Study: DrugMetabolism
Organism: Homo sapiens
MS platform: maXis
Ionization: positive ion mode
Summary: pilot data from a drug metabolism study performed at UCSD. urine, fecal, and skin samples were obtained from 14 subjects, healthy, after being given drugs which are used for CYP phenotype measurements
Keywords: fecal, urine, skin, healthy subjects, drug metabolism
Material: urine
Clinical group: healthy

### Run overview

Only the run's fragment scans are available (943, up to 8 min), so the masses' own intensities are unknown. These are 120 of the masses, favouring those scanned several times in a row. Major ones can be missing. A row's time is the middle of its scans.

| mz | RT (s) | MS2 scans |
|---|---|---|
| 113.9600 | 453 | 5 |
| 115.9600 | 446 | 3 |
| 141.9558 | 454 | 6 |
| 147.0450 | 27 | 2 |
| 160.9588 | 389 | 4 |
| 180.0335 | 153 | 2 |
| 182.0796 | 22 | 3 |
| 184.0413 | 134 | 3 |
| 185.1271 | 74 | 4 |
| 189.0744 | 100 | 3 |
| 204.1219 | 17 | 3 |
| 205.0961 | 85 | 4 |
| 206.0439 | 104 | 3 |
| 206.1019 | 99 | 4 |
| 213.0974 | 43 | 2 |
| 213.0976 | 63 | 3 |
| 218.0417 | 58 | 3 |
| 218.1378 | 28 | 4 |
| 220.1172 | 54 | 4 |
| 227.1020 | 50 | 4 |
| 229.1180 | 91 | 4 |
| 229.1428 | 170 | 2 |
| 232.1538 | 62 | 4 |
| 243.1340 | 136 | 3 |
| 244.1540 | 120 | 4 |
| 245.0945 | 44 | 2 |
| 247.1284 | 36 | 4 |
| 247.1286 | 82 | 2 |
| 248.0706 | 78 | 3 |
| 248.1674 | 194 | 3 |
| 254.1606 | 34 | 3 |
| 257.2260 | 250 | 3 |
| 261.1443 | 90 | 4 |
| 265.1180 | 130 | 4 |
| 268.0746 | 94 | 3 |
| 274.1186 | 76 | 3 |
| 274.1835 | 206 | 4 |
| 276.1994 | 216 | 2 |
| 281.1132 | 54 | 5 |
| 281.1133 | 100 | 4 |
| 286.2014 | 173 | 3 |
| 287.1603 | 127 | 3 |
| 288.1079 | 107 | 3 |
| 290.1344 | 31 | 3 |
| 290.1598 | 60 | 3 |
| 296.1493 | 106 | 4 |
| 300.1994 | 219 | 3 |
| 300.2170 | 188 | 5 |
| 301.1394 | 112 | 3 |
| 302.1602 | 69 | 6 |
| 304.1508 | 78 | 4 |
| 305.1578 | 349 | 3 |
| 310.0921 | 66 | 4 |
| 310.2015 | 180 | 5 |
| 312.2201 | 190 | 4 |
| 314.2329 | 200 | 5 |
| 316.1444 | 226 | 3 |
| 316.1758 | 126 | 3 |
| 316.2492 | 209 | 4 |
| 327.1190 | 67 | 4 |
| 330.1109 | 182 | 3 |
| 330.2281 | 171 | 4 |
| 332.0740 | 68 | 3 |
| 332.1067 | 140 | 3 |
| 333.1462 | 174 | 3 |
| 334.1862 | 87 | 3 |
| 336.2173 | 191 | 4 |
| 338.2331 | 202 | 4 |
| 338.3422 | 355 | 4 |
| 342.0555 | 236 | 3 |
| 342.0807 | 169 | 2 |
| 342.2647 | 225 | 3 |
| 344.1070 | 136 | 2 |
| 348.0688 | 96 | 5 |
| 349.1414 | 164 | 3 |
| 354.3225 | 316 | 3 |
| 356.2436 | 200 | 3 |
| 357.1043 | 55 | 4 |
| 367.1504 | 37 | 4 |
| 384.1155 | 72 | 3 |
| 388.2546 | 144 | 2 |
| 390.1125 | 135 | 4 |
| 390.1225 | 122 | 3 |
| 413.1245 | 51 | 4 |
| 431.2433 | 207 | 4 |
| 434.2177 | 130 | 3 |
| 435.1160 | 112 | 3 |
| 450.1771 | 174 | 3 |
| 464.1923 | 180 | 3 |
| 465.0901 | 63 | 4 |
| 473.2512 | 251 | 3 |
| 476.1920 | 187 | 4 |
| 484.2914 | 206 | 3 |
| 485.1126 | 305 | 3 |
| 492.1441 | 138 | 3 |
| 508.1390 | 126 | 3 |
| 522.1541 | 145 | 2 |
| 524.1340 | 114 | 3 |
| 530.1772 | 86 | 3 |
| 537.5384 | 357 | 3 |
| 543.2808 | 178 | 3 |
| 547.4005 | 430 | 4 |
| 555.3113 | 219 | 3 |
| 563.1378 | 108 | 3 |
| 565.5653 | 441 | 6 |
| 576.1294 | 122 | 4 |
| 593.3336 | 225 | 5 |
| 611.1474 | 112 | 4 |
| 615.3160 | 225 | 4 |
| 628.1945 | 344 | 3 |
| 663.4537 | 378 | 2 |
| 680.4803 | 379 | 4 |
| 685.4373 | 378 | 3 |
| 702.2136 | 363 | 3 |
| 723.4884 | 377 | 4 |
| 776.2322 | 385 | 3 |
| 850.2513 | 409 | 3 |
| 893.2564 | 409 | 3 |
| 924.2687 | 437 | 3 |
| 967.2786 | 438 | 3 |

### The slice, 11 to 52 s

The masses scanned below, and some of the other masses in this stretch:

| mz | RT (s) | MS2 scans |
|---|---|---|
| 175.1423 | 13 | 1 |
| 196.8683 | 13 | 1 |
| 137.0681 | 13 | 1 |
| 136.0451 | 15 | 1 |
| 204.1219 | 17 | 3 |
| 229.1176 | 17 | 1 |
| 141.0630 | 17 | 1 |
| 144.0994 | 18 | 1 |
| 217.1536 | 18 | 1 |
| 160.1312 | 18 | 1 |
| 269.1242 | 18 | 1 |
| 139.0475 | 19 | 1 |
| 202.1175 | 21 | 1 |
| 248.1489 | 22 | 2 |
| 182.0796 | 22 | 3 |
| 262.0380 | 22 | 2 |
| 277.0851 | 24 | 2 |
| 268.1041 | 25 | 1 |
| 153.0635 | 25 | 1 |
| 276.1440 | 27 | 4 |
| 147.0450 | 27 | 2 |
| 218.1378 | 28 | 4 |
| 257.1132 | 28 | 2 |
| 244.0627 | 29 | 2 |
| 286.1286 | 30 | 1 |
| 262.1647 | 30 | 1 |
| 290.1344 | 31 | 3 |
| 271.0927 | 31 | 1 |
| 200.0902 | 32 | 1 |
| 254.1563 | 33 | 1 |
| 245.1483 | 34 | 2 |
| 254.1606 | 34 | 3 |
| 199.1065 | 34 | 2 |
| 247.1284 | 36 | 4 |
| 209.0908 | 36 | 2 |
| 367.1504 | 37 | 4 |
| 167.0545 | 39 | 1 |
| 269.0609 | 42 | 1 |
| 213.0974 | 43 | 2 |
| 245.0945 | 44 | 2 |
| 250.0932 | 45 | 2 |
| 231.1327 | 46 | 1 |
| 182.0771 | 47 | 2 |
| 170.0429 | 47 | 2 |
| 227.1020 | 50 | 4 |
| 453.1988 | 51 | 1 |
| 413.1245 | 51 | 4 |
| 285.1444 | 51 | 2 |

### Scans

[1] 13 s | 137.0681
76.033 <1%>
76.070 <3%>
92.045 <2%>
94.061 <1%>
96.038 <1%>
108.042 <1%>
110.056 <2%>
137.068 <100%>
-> Precursor loses HCN to 110.056, HNCO to 94.061.

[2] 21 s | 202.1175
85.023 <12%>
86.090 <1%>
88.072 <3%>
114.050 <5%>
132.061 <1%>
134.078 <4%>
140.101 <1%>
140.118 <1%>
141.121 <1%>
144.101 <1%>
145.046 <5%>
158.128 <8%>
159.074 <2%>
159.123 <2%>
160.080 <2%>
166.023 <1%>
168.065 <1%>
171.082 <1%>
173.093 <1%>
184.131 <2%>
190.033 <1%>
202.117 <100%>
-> Precursor loses CO2 to 158.128. Low-mass fragments fit 158.128 C7H16N3O+.

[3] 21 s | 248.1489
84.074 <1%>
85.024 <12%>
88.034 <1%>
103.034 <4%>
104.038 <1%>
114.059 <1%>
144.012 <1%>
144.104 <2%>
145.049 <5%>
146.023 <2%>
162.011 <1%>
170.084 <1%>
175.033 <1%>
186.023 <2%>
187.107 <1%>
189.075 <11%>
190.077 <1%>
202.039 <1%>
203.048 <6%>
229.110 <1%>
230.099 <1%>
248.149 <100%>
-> Tentative composition C11H22NO5+.

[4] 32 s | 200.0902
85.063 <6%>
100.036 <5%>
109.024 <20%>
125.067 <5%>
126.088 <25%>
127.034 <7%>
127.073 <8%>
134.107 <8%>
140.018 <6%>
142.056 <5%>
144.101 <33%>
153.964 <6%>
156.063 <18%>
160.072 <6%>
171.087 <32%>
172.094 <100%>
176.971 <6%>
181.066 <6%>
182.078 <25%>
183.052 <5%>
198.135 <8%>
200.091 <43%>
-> Precursor loses H2O to 182.078, CO to 172.094, C2H2O3 to 126.088.

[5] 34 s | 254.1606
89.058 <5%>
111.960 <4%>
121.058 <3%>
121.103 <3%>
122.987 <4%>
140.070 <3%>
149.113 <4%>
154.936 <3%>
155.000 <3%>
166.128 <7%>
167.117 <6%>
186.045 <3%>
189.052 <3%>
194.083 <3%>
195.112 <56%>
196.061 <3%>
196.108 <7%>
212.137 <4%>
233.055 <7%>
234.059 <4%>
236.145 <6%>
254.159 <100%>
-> Tentatively Verpacamide A, NC(N)=NCCCC1NC(=O)C2CCCN2C1=O or a related isomer (C11H19N5O2, [M+H]+). Estimated probability 0.61. Likely class: Carboxylic acids and derivatives. This scan alone may not settle the call.
Annotated peaks: 254.159 = C11H20N5O2+ precursor; 196.108 = C9H14N3O2+ loss of C2H6N2; 195.112 = C10H15N2O2+ loss of CH5N3; 167.117 = C9H15N2O+ loss of C2H5N3O; 140.070 = C7H10NO2+

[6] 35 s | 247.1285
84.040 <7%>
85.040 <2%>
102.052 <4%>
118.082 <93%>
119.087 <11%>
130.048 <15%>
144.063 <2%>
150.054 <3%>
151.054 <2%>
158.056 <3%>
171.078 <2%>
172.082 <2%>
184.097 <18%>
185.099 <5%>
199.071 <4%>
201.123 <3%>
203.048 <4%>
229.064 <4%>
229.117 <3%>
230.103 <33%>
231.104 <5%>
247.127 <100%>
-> Tentative composition C10H19N2O5+. This scan alone may not settle the call.

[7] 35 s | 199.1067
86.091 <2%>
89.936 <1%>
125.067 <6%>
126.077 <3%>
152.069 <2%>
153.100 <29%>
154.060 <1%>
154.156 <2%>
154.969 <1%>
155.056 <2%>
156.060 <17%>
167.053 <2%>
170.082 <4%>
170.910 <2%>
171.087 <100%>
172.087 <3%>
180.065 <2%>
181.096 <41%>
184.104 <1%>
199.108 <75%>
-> Tentative composition C9H15N2O3+.

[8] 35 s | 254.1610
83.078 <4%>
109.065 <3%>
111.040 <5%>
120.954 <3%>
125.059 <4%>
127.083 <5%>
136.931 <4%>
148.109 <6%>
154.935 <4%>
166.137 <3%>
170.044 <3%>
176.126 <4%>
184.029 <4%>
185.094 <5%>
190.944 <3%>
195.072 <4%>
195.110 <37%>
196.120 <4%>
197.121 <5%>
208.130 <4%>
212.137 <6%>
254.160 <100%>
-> Tentatively Verpacamide A, NC(N)=NCCCC1NC(=O)C2CCCN2C1=O or a related isomer (C11H19N5O2, [M+H]+). This scan alone may not settle the call. Estimated probability 0.56.
Annotated peaks: 254.160 = C11H20N5O2+ precursor; 196.120 = C10H16N2O2+•; 195.110 = C8H13N5O+•; 185.094 = C11H11N3+•; 125.059 = C7H9O2+; 109.065 = C7H9O+

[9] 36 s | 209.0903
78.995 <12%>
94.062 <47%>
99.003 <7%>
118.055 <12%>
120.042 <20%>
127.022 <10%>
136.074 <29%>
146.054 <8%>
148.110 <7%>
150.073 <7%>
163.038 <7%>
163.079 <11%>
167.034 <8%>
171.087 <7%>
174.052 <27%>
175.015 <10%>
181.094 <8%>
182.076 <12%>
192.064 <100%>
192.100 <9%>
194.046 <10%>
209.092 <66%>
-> Precursor loses NH3 to 192.064, H2O + NH3 to 174.052.

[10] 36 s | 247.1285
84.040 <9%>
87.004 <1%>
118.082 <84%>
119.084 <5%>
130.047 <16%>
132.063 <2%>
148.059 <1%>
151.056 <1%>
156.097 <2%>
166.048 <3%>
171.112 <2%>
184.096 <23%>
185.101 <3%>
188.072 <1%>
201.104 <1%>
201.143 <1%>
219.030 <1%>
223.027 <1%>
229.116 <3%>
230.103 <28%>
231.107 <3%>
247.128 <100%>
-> Composition C10H19N2O5+; not identified further. This scan alone may not settle the call.

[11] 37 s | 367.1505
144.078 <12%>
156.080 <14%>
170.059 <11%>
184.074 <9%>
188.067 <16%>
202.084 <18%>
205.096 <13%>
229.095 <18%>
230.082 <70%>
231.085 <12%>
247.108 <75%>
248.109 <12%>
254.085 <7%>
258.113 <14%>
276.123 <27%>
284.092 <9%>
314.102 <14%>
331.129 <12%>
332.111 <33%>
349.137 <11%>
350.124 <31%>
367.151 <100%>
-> Level 3: C17H22N2O7 | [M+H]+ | Tryptophan 2-C-mannoside or isomer | NC(Cc1c(C2OC(CO)C(O)C(O)C2O)[nH]c2ccccc12)C(=O)O. Compound class: Indoles and derivatives.
Annotated peaks: 367.151 = C17H23N2O7+ precursor; 349.137 = C17H21N2O6+ loss of H2O; 332.111 = C17H18NO6+ loss of H2O + NH3; 331.129 = C17H19N2O5+ loss of 2 H2O; 247.108 = C13H15N2O3+; 230.082 = C16H10N2+•; 229.095 = C13H13N2O2+; 205.096 = C11H13N2O2+

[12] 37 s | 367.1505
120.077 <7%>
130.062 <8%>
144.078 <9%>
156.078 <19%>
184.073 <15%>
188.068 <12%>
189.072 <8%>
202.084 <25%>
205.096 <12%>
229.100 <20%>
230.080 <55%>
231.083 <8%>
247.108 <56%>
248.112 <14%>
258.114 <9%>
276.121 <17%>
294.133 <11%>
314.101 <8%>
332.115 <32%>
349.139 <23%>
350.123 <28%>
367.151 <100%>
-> [M+H]+ of C17H22N2O7; best candidate, uncertain: Tryptophan 2-C-mannoside, NC(Cc1c(C2OC(CO)C(O)C(O)C2O)[nH]c2ccccc12)C(=O)O. Estimated probability 0.55. Likely class: Indoles and derivatives.
Annotated peaks: 367.151 = C17H23N2O7+ precursor; 350.123 = C17H20NO7+ loss of NH3; 349.139 = C17H21N2O6+ loss of H2O; 314.101 = C17H16NO5+ loss of 2 H2O + NH3; 294.133 = C15H20NO5+ loss of C2H3NO2; 276.121 = C15H18NO4+ loss of C2H5NO3; 247.108 = C13H15N2O3+; 230.080 = C13H12NO3+; 205.096 = C11H13N2O2+; 202.084 = C12H12NO2+
Structure candidates for C17H22N2O7 [M+H]+, most likely first: Tryptophan 2-C-mannoside, NC(Cc1c(C2OC(CO)C(O)C(O)C2O)[nH]c2ccccc12)C(=O)O (55%); 1-beta-D-Glucopyranosyl-L-tryptophan, NC(Cc1cn(C2OC(CO)C(O)C(O)C2O)c2ccccc12)C(=O)O (5%); O=C(O)C1Cc2c([nH]c3ccccc23)C(C(O)C(O)C(O)C(O)CO)N1 (5%); not listed (35%)

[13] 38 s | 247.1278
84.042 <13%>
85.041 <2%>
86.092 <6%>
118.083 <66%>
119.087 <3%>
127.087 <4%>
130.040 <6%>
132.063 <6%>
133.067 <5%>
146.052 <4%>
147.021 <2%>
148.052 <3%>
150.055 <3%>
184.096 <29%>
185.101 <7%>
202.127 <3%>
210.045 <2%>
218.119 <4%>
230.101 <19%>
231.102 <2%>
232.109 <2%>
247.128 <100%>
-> Composition C10H19N2O5+; not identified further.

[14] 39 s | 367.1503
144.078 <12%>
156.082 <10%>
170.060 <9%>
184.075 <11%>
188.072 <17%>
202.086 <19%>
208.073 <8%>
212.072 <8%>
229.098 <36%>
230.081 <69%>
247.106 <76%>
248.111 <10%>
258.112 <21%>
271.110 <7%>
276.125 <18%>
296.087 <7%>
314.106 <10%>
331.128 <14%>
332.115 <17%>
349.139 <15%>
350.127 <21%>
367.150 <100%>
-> Likely 1-beta-D-Glucopyranosyl-L-tryptophan, NC(Cc1cn(C2OC(CO)C(O)C(O)C2O)c2ccccc12)C(=O)O or a close isomer (C17H22N2O7, [M+H]+). Estimated probability 0.73.
Annotated peaks: 367.150 = C17H23N2O7+ precursor; 349.139 = C17H21N2O6+ loss of H2O; 331.128 = C17H19N2O5+ loss of 2 H2O; 258.112 = C15H16NO3+; 247.106 = C13H15N2O3+; 230.081 = C13H12NO3+; 208.073 = C11H12O4+•; 202.086 = C12H12NO2+; 184.075 = C12H10NO+; 170.060 = C11H8NO+

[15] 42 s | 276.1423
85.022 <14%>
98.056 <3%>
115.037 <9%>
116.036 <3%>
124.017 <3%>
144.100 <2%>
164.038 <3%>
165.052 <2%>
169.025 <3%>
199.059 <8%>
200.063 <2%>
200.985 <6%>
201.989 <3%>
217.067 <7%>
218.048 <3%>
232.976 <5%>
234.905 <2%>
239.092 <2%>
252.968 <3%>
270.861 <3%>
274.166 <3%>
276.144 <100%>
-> Tentative composition C12H22NO6+. This scan alone may not settle the call.

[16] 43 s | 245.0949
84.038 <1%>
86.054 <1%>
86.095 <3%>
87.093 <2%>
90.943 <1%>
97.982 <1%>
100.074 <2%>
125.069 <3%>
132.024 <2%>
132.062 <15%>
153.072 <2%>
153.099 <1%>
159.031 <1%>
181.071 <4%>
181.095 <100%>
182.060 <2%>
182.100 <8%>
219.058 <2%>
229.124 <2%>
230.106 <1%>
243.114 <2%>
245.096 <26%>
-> Likely formula C10H16N2O3S ([M+H]+, ion C10H17N2O3S+). This scan alone may not settle the call. Estimated probability 0.79.
Annotated peaks: 245.096 = C10H17N2O3S+ precursor; 181.095 = C9H13N2O2+ loss of CH4OS

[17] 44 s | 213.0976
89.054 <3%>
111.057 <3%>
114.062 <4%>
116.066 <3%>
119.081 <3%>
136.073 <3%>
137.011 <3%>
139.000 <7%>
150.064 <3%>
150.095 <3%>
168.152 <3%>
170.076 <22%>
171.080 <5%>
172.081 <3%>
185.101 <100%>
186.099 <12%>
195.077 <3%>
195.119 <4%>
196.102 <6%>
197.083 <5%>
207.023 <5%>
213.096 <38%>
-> Composition C8H13N4O3+; not identified further. This scan alone may not settle the call.

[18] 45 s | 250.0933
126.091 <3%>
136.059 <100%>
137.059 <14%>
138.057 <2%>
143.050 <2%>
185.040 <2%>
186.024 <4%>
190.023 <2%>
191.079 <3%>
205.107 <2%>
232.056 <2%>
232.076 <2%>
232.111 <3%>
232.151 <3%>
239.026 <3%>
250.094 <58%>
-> No annotation.

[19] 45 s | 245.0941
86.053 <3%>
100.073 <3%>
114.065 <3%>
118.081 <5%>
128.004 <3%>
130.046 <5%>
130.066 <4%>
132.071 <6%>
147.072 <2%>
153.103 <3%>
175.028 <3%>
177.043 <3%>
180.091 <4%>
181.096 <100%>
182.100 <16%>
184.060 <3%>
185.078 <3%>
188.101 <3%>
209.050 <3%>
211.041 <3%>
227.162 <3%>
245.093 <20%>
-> Likely formula C10H16N2O3S ([M+H]+, ion C10H17N2O3S+). Estimated probability 0.79.
Annotated peaks: 245.093 = C10H17N2O3S+ precursor; 181.096 = C9H13N2O2+ loss of CH4OS

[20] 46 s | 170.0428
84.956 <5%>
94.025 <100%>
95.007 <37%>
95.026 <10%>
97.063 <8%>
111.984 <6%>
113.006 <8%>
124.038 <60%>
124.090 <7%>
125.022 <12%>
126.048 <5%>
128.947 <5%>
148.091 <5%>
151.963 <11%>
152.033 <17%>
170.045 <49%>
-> Precursor loses H2O to 152.033, CH3NO to 125.022.

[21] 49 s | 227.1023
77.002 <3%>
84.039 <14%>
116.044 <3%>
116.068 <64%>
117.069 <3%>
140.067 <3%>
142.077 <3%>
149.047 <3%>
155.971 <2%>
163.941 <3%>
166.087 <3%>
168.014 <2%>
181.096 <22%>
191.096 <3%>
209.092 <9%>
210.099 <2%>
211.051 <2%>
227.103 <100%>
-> Composition C10H15N2O4+; not identified further. This scan alone may not settle the call.

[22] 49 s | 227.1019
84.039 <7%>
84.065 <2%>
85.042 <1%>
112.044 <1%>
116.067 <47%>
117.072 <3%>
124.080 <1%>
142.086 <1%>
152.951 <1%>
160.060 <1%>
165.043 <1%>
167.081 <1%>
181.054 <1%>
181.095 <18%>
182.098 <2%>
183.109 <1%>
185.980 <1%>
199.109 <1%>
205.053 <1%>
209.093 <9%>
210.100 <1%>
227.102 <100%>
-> Composition C10H15N2O4+; not identified further.

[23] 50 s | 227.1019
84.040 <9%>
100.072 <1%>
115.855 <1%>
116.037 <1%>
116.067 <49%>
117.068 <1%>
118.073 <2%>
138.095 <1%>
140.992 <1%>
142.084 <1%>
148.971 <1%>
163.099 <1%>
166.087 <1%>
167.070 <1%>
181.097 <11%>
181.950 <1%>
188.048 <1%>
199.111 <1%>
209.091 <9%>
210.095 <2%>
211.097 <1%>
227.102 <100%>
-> Composition C10H15N2O4+; not identified further. This scan alone may not settle the call.

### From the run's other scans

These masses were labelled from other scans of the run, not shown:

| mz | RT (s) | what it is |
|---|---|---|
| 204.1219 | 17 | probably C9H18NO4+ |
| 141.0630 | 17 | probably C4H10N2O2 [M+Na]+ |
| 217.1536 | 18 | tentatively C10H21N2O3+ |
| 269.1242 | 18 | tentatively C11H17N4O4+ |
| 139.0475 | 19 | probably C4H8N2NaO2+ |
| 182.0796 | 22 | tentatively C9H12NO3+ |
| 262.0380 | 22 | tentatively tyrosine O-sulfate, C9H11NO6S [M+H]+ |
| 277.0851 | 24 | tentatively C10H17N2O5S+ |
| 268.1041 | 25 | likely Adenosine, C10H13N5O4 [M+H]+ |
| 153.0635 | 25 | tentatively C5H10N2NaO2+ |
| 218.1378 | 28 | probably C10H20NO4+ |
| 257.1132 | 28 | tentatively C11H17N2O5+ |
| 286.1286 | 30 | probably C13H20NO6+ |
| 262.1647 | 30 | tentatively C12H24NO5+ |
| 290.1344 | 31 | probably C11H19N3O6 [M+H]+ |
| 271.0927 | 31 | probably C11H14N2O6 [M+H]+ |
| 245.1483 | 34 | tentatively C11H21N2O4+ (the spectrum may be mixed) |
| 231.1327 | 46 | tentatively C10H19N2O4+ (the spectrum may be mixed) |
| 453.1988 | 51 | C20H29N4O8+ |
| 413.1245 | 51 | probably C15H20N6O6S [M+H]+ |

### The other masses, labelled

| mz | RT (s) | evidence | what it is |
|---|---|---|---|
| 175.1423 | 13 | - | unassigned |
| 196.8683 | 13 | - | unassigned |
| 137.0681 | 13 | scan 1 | unassigned |
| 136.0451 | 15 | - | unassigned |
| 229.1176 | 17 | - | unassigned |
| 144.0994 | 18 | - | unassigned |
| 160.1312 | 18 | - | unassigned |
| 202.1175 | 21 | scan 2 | unassigned |
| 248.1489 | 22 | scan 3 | tentatively C11H22NO5+ |
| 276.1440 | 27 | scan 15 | tentatively C12H22NO6+ |
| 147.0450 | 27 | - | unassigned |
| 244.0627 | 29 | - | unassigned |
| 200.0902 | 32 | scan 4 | unassigned |
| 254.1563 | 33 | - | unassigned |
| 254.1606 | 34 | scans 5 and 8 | tentatively Verpacamide A or an isomer, C11H19N5O2 [M+H]+ |
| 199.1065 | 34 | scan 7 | tentatively C9H15N2O3+ |
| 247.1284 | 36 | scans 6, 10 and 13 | tentatively C10H19N2O5+ |
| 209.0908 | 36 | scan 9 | unassigned |
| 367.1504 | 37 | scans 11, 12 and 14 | likely 1-beta-D-Glucopyranosyl-L-tryptophan or an isomer, C17H22N2O7 [M+H]+ |
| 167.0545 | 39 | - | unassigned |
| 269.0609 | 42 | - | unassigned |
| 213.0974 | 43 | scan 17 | probably C8H13N4O3+ |
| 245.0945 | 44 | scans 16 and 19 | probably C10H16N2O3S [M+H]+ |
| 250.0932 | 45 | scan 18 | unassigned |
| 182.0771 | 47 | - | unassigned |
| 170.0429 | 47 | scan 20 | unassigned |
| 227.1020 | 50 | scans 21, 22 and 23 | probably C10H15N2O4+ |
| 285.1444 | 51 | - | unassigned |